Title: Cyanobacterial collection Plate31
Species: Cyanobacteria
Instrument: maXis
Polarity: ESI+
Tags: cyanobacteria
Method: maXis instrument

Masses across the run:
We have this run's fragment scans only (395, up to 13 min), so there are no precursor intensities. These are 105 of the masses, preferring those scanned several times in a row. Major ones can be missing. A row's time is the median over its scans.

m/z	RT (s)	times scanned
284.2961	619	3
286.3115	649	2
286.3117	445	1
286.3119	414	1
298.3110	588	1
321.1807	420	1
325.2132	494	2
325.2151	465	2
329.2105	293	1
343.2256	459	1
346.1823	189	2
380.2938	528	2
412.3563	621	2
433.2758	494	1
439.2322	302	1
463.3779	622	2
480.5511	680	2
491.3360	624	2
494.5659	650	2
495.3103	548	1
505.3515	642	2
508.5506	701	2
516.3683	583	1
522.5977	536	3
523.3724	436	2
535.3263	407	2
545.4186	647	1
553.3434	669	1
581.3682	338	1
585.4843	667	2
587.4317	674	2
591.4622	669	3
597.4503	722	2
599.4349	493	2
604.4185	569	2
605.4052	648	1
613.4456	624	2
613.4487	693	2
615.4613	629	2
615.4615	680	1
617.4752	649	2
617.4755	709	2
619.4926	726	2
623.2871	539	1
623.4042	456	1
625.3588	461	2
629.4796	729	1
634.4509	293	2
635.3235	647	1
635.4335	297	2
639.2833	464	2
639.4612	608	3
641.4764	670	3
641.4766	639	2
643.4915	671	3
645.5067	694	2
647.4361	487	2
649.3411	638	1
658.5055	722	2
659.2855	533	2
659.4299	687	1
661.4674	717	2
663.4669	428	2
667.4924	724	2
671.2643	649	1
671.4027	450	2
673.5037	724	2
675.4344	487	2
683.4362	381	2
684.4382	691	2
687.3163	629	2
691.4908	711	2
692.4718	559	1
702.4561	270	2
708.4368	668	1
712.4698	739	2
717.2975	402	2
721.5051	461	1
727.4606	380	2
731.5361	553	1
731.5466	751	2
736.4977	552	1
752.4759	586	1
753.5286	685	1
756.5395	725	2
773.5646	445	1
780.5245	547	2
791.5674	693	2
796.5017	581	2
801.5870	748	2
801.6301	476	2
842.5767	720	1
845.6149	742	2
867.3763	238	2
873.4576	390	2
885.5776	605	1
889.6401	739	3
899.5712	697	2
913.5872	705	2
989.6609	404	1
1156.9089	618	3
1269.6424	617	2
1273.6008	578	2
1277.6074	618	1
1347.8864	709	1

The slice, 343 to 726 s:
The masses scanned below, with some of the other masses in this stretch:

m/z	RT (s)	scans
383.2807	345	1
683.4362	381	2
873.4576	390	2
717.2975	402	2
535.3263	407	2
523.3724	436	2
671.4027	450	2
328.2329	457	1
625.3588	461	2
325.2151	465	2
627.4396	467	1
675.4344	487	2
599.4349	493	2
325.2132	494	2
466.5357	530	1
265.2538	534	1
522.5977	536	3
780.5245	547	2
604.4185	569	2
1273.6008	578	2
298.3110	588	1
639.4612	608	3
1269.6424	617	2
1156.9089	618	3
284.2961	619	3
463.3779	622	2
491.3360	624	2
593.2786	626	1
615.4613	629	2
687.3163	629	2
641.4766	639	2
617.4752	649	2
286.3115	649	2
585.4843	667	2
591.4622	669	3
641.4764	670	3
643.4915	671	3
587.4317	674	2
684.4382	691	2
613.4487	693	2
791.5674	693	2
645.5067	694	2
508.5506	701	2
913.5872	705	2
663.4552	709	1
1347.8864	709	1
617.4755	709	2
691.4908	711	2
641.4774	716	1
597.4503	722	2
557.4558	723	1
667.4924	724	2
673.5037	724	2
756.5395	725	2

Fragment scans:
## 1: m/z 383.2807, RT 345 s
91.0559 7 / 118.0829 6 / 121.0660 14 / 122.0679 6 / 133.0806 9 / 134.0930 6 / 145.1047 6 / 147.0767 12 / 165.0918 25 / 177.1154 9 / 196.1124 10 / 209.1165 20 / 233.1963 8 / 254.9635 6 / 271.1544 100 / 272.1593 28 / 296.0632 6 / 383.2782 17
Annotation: Ion formula probably C22H39O5+. Estimated probability 0.86.
Fragment ions:
  121.0660 C8H9O+
  165.0918 C10H13O2+
  209.1165 C12H17O3+
  271.1544 C14H23O5+
  383.2782 C22H39O5+ (precursor)

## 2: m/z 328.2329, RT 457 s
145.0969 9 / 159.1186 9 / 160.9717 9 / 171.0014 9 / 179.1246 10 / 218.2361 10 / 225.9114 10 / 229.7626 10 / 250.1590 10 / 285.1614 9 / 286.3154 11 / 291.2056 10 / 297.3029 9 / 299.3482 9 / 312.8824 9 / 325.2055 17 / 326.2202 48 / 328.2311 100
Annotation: Ion formula probably C14H34NO7+. The call may need more than this one scan.

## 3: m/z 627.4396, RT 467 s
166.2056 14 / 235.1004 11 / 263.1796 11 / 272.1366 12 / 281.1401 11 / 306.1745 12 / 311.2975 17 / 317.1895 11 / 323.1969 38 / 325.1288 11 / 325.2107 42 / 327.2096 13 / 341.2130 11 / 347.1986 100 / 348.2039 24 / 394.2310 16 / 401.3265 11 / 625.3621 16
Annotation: Ion formula C40H60NaO4+; adduct and structure open. A better scan would help confirm this. Estimated probability 0.91.
Fragment ions:
  311.2975 C20H39O2+
  323.1969 C20H28NaO2+
  325.2107 C20H30NaO2+
  341.2130 C22H29O3+

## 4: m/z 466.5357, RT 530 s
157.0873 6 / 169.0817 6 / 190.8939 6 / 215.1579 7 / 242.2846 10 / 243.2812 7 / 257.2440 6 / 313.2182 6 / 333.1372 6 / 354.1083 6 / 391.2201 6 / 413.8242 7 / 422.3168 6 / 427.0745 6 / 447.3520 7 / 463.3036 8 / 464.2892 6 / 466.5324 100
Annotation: Ion formula probably C32H68N+.

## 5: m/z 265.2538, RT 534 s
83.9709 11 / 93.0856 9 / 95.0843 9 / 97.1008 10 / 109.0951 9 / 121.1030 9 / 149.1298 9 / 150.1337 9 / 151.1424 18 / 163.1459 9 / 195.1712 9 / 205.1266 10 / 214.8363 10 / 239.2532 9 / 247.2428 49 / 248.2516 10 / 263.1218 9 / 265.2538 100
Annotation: Ion formula probably C18H33O+.

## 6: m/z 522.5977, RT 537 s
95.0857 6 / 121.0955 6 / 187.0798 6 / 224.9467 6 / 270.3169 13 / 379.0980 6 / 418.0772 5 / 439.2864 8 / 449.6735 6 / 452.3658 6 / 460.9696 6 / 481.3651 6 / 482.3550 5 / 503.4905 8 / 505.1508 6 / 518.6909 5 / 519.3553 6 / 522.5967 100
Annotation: Ion formula probably C36H76N+.

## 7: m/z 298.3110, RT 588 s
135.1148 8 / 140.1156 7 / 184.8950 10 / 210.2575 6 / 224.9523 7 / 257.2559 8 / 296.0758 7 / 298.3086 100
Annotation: Ion formula probably C19H40NO+.

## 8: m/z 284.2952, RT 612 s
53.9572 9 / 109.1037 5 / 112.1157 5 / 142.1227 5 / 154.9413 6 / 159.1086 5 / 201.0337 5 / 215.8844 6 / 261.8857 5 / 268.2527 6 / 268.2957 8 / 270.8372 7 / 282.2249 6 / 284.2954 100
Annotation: Ion formula probably C18H38NO+. A better scan would help confirm this.

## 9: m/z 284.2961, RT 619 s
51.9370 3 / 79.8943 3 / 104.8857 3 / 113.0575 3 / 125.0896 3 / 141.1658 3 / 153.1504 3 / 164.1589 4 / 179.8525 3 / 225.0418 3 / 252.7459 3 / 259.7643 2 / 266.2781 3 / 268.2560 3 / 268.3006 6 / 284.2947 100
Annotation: Ion formula probably C18H38NO+. A better scan would help confirm this.

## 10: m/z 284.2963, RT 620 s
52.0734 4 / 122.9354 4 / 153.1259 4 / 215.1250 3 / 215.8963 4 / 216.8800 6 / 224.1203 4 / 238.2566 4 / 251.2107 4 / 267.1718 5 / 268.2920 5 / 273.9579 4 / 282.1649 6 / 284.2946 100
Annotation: Ion formula C18H38NO+; adduct and structure open. A better scan would help confirm this.

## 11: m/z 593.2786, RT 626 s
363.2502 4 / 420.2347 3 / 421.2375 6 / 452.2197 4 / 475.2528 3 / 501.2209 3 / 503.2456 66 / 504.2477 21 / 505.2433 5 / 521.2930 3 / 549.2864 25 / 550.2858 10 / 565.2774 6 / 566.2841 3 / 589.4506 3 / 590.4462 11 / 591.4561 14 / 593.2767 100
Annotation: Ion formula probably C35H37N4O5+. Estimated probability 0.59.
Ranked candidates for C35H36N4O5 [M+H]+:
  C=Cc1c(C)c2cc3nc(c4c5[nH]c(cc6nc(cc1[nH]2)C(C)=C6CC)c(C)c5C(=O)OC4=O)C(CCC(=O)OCC)C3C (in silico) 0.10
  other 0.90
Fragment ions:
  420.2347 C30H30NO+
  475.2528 C31H31N4O+
  501.2209 C33H29N2O3+ (loss of C2H8N2O2)
  503.2456 C32H31N4O2+ (loss of C3H6O3)
  521.2930 C33H37N4O2+ (loss of C2O3)
  549.2864 C34H37N4O3+ (loss of CO2)
  565.2774 C34H37N4O4+ (loss of CO)
  593.2767 C35H37N4O5+ (precursor)

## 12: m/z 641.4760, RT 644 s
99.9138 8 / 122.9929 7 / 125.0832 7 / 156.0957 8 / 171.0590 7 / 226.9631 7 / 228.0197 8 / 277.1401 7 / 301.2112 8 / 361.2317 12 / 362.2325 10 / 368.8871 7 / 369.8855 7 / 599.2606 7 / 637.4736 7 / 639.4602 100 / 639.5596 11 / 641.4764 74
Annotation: Ion formula probably C40H65O6+.

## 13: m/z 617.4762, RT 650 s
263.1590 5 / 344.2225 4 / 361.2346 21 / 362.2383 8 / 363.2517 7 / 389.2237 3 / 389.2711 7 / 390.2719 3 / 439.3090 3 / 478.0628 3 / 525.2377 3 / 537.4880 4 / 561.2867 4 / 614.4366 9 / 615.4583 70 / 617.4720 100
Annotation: Ion formula probably C36H66NaO6+.

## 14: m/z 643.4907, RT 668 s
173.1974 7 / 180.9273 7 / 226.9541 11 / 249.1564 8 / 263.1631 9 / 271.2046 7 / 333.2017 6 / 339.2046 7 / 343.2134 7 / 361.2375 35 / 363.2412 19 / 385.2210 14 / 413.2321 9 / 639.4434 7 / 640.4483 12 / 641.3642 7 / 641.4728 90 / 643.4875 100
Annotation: Ion formula probably C38H68NaO6+.

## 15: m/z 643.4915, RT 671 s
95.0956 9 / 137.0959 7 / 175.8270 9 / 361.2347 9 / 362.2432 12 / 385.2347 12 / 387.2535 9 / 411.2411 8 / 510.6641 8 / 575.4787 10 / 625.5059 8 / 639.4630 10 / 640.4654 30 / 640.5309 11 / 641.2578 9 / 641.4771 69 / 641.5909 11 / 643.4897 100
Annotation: Ion formula probably C38H68NaO6+.

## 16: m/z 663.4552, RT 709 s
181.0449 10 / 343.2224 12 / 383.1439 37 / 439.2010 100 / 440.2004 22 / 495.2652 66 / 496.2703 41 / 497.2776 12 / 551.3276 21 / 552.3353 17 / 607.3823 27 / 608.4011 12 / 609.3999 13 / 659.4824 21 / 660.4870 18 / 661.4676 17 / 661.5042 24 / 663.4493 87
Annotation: C42H64O4P+; most likely C42H63O4P as [M+H]+. No structure assigned. Estimated probability 0.71.
Ranked candidates for C42H63O4P [M+H]+:
  Tris(2,4-di-tert-butylphenyl)phosphate, CC(C)(C)c1ccc(OP(=O)(Oc2ccc(C(C)(C)C)cc2C(C)(C)C)Oc2ccc(C(C)(C)C)cc2C(C)(C)C)c(C(C)(C)C)c1 0.21
  tris(2,6-ditert-butylphenyl) phosphate, CC(C)(C)c1cccc(C(C)(C)C)c1OP(=O)(Oc1c(C(C)(C)C)cccc1C(C)(C)C)Oc1c(C(C)(C)C)cccc1C(C)(C)C 0.05
  other 0.74
Fragment ions:
  383.1439 C22H24O4P+
  439.2010 C26H32O4P+
  495.2652 C30H40O4P+
  497.2776 C30H42O4P+
  551.3276 C34H48O4P+
  663.4493 C42H64O4P+ (precursor)

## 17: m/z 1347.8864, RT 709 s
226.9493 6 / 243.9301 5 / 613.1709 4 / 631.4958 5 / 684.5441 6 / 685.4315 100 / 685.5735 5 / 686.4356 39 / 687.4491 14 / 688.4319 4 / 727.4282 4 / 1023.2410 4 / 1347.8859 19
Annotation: Appears at about the same time as scan 16, and together they fit one molecule, C42H63O4P, as [M+H]+ there and [2M+Na]+ here. The ion is then C84H126NaO8P2+.

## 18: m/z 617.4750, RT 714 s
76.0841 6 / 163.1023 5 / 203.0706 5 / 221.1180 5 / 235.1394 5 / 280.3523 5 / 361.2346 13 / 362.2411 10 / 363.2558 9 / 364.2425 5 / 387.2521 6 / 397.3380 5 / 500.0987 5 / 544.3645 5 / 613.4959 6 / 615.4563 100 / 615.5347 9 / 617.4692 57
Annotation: Ion formula probably C36H66NaO6+.

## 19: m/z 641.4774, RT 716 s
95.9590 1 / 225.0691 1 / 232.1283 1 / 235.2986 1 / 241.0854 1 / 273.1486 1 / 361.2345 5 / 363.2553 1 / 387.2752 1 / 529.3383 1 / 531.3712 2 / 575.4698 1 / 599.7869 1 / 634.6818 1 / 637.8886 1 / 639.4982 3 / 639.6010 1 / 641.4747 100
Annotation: Ion formula probably C40H65O6+. A better scan would help confirm this.

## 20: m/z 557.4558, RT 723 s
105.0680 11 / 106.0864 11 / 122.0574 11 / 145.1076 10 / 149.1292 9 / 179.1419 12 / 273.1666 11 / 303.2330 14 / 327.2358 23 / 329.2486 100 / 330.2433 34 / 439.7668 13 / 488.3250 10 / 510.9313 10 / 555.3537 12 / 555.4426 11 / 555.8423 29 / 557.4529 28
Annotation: Ion formula probably C36H61O4+.

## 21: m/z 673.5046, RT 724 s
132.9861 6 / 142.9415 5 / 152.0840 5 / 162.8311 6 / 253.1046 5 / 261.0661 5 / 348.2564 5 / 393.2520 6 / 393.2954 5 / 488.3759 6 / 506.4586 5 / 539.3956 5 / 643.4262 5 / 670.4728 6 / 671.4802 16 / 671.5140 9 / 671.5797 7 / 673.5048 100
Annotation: Ion formula probably C41H69O7+. The call may need more than this one scan.

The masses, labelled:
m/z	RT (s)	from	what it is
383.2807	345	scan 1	tentatively C22H39O5+
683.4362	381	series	likely a PEG-type polymer or detergent, in a series 44.026 Da apart in neutral mass
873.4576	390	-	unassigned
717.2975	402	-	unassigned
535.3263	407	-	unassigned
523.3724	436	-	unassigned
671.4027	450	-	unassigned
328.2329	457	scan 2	tentatively C14H34NO7+
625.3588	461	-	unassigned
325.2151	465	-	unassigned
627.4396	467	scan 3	probably C40H60NaO4+
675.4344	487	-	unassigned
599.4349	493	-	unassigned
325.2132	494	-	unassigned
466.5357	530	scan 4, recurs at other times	tentatively C32H68N+ (perhaps background, or a peak's tail)
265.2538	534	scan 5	tentatively C18H33O+
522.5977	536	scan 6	tentatively C36H76N+
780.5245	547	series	likely a PEG-type polymer or detergent, in a series 44.026 Da apart in neutral mass
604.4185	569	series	likely a PEG-type polymer or detergent, in a series 44.026 Da apart in neutral mass
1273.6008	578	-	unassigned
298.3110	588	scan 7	tentatively C19H40NO+
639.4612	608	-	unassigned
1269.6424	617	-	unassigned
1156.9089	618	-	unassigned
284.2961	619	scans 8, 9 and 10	tentatively C18H38NO+
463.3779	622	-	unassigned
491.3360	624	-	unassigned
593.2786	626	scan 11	tentatively C35H37N4O5+
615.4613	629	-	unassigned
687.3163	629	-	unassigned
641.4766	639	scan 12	tentatively C40H65O6+
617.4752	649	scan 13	tentatively C36H66NaO6+
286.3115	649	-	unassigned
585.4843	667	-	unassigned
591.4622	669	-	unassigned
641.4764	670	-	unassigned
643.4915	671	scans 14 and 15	tentatively C38H68NaO6+
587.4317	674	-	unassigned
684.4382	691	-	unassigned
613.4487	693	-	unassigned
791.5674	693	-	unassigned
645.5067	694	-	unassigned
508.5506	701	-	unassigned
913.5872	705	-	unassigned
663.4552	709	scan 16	probably C42H63O4P [M+H]+
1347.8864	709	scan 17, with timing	probably [2M+Na]+ of the molecule that gives 663.4552 (C42H63O4P)
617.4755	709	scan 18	tentatively C36H66NaO6+
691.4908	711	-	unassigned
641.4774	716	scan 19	tentatively C40H65O6+
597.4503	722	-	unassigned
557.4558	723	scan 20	tentatively C36H61O4+
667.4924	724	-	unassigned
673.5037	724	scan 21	tentatively C41H69O7+
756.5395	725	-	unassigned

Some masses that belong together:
- At 709 s, 2 masses probably come from one molecule, C42H63O4P: 663.4552 [M+H]+ and 1347.8864 [2M+Na]+.